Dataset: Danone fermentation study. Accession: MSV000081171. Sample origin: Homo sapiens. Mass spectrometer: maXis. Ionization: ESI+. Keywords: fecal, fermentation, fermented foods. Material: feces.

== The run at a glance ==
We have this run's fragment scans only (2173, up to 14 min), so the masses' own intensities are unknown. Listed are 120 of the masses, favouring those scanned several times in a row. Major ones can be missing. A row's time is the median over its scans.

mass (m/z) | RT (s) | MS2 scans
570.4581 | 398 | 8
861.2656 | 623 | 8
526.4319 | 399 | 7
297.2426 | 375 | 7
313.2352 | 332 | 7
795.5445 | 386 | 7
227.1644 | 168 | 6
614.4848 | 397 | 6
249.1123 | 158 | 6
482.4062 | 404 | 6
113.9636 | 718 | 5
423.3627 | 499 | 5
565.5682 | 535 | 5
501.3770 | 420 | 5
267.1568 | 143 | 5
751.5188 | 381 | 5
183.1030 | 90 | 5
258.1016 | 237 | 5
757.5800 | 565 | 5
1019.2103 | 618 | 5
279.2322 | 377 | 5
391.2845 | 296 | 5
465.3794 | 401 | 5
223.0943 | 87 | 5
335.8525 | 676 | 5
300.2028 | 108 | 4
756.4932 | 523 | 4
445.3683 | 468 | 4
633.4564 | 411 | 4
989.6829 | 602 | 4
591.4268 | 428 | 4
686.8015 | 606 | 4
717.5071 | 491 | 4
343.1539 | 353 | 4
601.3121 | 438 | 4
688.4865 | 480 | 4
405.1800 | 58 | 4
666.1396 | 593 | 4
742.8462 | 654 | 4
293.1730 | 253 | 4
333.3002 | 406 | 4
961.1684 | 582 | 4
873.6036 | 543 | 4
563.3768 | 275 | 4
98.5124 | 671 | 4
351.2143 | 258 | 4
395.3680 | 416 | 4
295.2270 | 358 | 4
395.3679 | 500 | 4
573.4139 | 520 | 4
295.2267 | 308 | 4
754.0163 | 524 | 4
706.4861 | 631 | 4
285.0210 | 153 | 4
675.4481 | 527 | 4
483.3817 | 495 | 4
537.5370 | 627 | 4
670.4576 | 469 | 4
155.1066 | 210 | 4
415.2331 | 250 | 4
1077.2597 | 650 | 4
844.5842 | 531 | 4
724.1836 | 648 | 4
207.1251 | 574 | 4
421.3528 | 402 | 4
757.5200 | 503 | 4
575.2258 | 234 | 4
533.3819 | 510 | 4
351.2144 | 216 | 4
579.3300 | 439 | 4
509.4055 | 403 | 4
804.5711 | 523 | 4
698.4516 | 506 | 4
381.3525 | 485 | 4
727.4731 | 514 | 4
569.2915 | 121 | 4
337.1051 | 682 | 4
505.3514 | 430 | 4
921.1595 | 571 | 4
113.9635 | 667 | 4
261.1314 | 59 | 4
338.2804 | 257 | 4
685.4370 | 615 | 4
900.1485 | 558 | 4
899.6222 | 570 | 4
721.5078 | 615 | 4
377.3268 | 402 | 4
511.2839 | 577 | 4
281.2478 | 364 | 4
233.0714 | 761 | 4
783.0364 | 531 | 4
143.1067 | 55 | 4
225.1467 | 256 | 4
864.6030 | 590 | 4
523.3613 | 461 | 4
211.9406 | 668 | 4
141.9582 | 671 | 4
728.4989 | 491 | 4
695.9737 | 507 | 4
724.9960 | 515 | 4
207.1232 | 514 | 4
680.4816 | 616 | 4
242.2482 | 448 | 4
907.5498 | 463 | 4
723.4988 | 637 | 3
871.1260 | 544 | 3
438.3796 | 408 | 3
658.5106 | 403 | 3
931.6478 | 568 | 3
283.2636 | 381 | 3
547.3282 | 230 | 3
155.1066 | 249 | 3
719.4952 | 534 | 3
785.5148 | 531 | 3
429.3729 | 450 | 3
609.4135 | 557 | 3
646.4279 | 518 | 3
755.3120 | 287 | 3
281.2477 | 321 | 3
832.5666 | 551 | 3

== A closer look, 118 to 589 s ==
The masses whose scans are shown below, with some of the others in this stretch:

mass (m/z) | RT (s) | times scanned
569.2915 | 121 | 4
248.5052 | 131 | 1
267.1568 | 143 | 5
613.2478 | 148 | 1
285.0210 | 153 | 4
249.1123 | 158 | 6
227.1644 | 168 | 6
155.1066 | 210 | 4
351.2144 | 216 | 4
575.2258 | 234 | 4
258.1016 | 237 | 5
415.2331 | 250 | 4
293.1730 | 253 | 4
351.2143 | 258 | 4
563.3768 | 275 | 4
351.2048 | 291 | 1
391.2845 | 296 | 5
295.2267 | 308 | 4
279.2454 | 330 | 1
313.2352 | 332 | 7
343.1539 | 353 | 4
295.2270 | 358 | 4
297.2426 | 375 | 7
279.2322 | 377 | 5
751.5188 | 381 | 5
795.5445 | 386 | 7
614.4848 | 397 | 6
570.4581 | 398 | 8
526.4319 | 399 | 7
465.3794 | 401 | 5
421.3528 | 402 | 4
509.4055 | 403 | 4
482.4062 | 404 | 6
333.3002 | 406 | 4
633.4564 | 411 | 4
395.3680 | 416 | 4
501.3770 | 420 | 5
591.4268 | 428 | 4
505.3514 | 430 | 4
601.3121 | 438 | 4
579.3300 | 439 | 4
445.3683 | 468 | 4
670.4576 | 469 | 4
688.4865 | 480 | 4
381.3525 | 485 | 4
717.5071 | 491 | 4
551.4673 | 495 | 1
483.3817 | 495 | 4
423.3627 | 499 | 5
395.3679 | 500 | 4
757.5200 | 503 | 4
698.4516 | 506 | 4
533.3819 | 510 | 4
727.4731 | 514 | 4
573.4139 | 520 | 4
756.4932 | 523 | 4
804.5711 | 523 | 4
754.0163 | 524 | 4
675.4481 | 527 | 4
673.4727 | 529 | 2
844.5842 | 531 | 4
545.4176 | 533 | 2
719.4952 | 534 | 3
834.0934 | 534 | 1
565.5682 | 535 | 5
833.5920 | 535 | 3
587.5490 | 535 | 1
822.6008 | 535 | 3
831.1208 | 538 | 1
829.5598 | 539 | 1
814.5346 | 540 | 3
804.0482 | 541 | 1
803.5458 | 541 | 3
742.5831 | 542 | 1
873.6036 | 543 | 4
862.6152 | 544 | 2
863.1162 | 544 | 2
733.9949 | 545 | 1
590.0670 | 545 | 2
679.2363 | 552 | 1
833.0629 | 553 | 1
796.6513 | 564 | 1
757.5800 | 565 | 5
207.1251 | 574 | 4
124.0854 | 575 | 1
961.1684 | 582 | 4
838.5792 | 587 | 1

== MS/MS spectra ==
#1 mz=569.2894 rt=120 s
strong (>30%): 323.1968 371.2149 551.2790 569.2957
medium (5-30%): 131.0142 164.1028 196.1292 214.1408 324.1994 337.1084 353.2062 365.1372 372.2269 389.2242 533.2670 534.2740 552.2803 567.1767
Neutral losses: H2O to 551.2790, 2 H2O to 533.2670.

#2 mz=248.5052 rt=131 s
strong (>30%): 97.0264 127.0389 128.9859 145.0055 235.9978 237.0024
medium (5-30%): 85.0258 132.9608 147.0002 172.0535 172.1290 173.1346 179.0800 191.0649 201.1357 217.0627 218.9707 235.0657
Unknown.

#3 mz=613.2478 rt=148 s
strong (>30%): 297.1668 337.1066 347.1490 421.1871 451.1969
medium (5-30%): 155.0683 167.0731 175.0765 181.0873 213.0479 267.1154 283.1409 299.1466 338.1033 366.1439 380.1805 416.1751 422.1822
Neutral losses: C6H10O5 to 451.1969.

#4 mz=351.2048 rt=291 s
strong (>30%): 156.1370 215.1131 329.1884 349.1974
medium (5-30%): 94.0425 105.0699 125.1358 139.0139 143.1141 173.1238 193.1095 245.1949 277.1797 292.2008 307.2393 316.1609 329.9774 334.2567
Fragments with one fitting formula: 139.0139 C5H3N2O3+, 105.0699 C8H9+.

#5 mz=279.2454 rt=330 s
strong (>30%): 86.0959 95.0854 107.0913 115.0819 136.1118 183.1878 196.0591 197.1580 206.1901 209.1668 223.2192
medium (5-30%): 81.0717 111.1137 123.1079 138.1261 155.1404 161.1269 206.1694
Not annotated.

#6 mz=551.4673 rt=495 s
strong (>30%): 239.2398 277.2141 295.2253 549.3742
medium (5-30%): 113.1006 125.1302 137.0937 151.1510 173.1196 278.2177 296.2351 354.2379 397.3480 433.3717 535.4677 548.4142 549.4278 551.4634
Best ion formula, uncertain: C34H63O5+. A better scan would help confirm this.

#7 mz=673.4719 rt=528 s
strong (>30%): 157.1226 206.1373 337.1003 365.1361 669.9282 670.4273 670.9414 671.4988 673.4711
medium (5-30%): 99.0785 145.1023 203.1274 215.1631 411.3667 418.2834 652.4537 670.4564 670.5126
Fragments with one fitting formula: 157.1226 C9H17O2+.

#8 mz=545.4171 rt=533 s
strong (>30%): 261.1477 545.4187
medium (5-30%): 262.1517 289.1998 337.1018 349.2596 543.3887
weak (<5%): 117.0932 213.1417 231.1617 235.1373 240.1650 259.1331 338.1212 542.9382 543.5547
Best ion formula, uncertain: C34H57O5+. A better scan would help confirm this.
Peak assignments: 545.4187 C34H57O5+ (precursor) | 261.1477 C16H21O3+ | 259.1331 C16H19O3+

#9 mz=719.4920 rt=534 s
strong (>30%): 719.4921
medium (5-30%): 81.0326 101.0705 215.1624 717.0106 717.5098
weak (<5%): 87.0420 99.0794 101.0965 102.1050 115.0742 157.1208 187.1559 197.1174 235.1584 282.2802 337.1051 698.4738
Fragments with one fitting formula: 101.0965 C6H13O+, 101.0705 C4H9N2O+.

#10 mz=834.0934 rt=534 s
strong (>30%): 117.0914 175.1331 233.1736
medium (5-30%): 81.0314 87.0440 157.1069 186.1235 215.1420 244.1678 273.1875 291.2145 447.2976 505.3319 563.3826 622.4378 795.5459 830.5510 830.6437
Fragments with one fitting formula: 117.0914 C6H13O2+, 87.0440 C4H7O2+.

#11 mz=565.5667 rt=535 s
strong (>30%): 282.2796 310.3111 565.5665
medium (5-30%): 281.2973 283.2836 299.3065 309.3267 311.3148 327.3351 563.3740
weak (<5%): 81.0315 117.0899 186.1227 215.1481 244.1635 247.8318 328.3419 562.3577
[M+H]+ of C36H72N2O2; probably N-[2-(hexadecanoylamino)ethyl]octadecanamide, CCCCCCCCCCCCCCCCCC(=O)NCCNC(=O)CCCCCCCCCCCCCCC or a near isomer. A better scan would help confirm this.
Peak assignments: 565.5665 C36H73N2O2+ (precursor) | 310.3111 C20H40NO+ | 309.3267 C20H41N2+ | 299.3065 C18H39N2O+ | 282.2796 C18H36NO+

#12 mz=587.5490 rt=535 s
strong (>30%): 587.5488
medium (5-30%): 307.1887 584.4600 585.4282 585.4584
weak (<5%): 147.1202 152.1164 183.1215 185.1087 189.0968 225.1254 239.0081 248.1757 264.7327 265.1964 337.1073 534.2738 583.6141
Appears at about the same time as scan 11, and together they fit one molecule, C36H72N2O2, as [M+H]+ there and [M+Na]+ here. So this ion is probably C36H72N2NaO2+.

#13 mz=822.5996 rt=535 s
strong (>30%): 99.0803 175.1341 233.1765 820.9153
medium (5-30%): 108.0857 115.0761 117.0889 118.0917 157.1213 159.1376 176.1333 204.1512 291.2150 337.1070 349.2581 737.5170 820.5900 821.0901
Fragments with one fitting formula: 115.0761 C6H11O2+, 99.0803 C6H11O+.

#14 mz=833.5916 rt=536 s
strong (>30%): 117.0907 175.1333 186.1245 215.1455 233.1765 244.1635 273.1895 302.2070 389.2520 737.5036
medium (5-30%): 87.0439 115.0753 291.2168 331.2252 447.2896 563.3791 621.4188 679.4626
Fragments with one fitting formula: 115.0753 C6H11O2+, 87.0439 C4H7O2+.

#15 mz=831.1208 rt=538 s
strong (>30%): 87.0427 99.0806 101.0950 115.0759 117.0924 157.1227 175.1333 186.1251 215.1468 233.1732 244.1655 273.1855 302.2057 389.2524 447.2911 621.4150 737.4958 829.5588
Fragments with one fitting formula: 157.1227 C9H17O2+, 115.0759 C6H11O2+, 99.0806 C6H11O+.

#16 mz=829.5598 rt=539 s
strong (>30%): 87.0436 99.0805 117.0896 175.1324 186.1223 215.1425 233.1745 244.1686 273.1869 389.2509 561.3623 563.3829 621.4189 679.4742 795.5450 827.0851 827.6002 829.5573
Fragments with one fitting formula: 99.0805 C6H11O+, 87.0436 C4H7O2+.

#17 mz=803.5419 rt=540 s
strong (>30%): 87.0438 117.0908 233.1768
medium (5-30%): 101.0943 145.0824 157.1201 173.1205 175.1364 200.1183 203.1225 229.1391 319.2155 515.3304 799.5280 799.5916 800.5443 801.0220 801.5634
Best ion formula, uncertain: C48H76NaO8+. A better scan would help confirm this.

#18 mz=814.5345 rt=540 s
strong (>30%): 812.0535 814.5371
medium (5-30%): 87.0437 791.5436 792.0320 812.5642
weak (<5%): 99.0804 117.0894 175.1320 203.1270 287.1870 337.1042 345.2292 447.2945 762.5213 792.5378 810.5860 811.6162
Fragments with one fitting formula: 99.0804 C6H11O+, 87.0437 C4H7O2+.

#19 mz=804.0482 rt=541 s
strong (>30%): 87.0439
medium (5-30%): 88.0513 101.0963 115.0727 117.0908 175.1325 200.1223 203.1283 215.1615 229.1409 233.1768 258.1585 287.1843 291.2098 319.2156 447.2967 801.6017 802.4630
Fragments with one fitting formula: 101.0963 C6H13O+, 87.0439 C4H7O2+.

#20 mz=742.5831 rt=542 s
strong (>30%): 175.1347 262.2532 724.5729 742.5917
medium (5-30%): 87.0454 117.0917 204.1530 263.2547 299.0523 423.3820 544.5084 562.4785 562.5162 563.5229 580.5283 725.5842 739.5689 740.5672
C42H80NO9+; most likely C42H79NO9 as [M+H]+. No structure assigned.

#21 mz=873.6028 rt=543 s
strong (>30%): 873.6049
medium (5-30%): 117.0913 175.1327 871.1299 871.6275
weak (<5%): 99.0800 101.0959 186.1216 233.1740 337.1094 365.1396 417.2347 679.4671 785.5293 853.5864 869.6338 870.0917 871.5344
Fragments with one fitting formula: 117.0913 C6H13O2+, 101.0959 C6H13O+.

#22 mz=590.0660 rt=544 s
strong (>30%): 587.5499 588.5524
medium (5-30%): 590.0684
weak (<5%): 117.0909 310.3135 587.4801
Reads as inorganic or metal-containing ion. A better scan would help confirm this.

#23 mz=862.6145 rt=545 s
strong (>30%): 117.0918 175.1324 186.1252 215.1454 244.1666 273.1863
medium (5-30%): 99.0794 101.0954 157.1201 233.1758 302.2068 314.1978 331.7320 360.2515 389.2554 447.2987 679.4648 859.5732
Fragments with one fitting formula: 117.0918 C6H13O2+.

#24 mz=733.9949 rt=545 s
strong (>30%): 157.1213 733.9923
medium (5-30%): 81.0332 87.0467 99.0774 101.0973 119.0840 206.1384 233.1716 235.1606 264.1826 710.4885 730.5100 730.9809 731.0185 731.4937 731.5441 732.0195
Unknown.

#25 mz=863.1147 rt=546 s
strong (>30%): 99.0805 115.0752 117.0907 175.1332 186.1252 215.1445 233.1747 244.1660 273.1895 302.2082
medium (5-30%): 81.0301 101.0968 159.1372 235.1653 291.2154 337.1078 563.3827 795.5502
Fragments with one fitting formula: 115.0752 C6H11O2+, 101.0968 C6H13O+, 99.0805 C6H11O+.

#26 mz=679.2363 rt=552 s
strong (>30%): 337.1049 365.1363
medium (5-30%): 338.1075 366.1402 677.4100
Tentative formulas, best first: C34H40NaO13+ 0.40.

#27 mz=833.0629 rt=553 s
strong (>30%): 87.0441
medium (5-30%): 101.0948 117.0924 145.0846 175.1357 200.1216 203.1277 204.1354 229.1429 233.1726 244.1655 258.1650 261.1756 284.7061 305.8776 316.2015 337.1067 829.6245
Fragments with one fitting formula: 87.0441 C4H7O2+.

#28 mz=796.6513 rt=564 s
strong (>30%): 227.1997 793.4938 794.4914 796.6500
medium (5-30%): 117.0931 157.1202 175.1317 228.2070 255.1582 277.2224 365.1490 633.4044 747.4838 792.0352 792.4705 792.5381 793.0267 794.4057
No confident match or formula.

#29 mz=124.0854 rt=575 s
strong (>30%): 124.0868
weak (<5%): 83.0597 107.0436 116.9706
Best ion formula, uncertain: C6H10N3+.
Peak assignments: 124.0868 C6H10N3+ (precursor) | 83.0597 C4H7N2+ loss of C2H3N

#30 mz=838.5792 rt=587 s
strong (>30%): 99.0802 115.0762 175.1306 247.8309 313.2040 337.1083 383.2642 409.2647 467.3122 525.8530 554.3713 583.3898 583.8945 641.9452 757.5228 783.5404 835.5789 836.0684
Fragments with one fitting formula: 115.0762 C6H11O2+.

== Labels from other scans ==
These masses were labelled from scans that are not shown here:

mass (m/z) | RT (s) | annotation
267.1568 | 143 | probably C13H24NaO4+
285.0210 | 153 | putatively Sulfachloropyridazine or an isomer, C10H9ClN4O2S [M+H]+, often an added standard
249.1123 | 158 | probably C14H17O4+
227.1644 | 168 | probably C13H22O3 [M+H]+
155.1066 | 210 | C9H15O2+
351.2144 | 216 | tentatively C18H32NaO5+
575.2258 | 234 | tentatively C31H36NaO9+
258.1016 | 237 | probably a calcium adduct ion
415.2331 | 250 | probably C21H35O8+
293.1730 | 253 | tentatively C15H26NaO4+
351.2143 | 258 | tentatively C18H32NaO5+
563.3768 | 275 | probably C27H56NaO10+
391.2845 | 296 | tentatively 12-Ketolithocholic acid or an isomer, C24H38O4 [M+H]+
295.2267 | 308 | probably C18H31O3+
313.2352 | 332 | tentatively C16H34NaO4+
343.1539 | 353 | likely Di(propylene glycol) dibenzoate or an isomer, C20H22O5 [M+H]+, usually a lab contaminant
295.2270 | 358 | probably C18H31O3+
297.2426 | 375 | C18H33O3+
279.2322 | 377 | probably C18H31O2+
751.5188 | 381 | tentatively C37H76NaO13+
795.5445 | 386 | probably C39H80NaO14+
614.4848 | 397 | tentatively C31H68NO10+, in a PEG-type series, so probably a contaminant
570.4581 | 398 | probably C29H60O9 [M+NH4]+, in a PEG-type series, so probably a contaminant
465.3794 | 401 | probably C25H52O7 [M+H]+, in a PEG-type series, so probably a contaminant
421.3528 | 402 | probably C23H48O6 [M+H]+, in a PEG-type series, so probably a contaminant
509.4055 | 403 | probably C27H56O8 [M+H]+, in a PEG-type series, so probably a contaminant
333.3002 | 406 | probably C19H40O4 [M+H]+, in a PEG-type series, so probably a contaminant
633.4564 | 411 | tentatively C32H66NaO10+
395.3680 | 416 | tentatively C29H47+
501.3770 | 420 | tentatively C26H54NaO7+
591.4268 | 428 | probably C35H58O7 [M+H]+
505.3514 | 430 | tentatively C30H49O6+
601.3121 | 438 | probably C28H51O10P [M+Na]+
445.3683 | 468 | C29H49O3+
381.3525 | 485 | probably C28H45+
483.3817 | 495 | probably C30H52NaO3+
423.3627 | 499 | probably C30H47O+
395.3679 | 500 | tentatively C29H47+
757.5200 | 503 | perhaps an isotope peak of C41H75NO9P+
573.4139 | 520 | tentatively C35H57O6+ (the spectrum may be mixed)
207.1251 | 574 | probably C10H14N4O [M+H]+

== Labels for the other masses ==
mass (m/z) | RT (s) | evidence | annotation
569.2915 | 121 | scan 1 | unlabelled
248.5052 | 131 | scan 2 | unlabelled
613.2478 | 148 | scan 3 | unlabelled
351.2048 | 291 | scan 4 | unlabelled
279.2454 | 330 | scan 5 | unlabelled
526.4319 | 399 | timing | probably [M+NH4]+ of the molecule that gives 509.4055 (C27H56O8), in a PEG-type series, so probably a contaminant
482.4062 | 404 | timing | probably [M+NH4]+ of the molecule that gives 465.3794 (C25H52O7), in a PEG-type series, so probably a contaminant
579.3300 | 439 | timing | probably [M+H]+ of the molecule that gives 601.3121 (C28H51O10P)
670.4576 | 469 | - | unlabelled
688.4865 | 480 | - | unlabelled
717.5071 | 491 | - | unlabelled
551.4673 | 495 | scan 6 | tentatively C34H63O5+
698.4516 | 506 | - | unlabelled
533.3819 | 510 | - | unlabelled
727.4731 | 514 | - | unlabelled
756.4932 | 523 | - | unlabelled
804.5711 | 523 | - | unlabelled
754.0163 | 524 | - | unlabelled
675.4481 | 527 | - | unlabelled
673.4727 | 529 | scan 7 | unlabelled
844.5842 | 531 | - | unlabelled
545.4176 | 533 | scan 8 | tentatively C34H57O5+
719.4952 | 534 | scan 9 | unlabelled
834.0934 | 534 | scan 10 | unlabelled
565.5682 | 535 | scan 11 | likely N-[2-(hexadecanoylamino)ethyl]octadecanamide or an isomer, C36H72N2O2 [M+H]+, usually a lab contaminant
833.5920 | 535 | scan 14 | unlabelled
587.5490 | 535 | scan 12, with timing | probably [M+Na]+ of the molecule that gives 565.5682 (likely N-[2-(hexadecanoylamino)ethyl]octadecanamide or an isomer), usually a lab contaminant
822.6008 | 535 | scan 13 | unlabelled
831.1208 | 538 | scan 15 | unlabelled
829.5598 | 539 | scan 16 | unlabelled
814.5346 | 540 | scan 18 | unlabelled
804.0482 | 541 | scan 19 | unlabelled
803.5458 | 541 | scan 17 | tentatively C48H76NaO8+
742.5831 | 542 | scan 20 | probably C42H79NO9 [M+H]+
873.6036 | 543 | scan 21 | unlabelled
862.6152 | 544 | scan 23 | unlabelled
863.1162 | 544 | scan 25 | unlabelled
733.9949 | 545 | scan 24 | unlabelled
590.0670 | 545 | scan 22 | probably an inorganic or metal-containing ion
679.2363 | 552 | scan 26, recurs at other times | unlabelled (perhaps background, or a peak's tail)
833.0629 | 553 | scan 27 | unlabelled
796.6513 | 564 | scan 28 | unlabelled
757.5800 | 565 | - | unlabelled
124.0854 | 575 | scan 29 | tentatively C6H10N3+
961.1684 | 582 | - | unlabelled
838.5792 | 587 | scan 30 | unlabelled

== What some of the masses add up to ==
- At 401 s, 2 masses probably come from one molecule, C25H52O7, in a PEG-type series, so probably a contaminant: 465.3794 [M+H]+ and 482.4062 [M+NH4]+.
- At 403 s, 2 masses probably come from one molecule, C27H56O8, in a PEG-type series, so probably a contaminant: 509.4055 [M+H]+ and 526.4319 [M+NH4]+.
- At 438 s, 2 masses probably come from one molecule, C28H51O10P: 601.3121 [M+Na]+ and 579.3300 [M+H]+.
- At 535 s, 2 masses probably come from one molecule, likely N-[2-(hexadecanoylamino)ethyl]octadecanamide or an isomer (C36H72N2O2), usually a lab contaminant: 565.5682 [M+H]+ and 587.5490 [M+Na]+.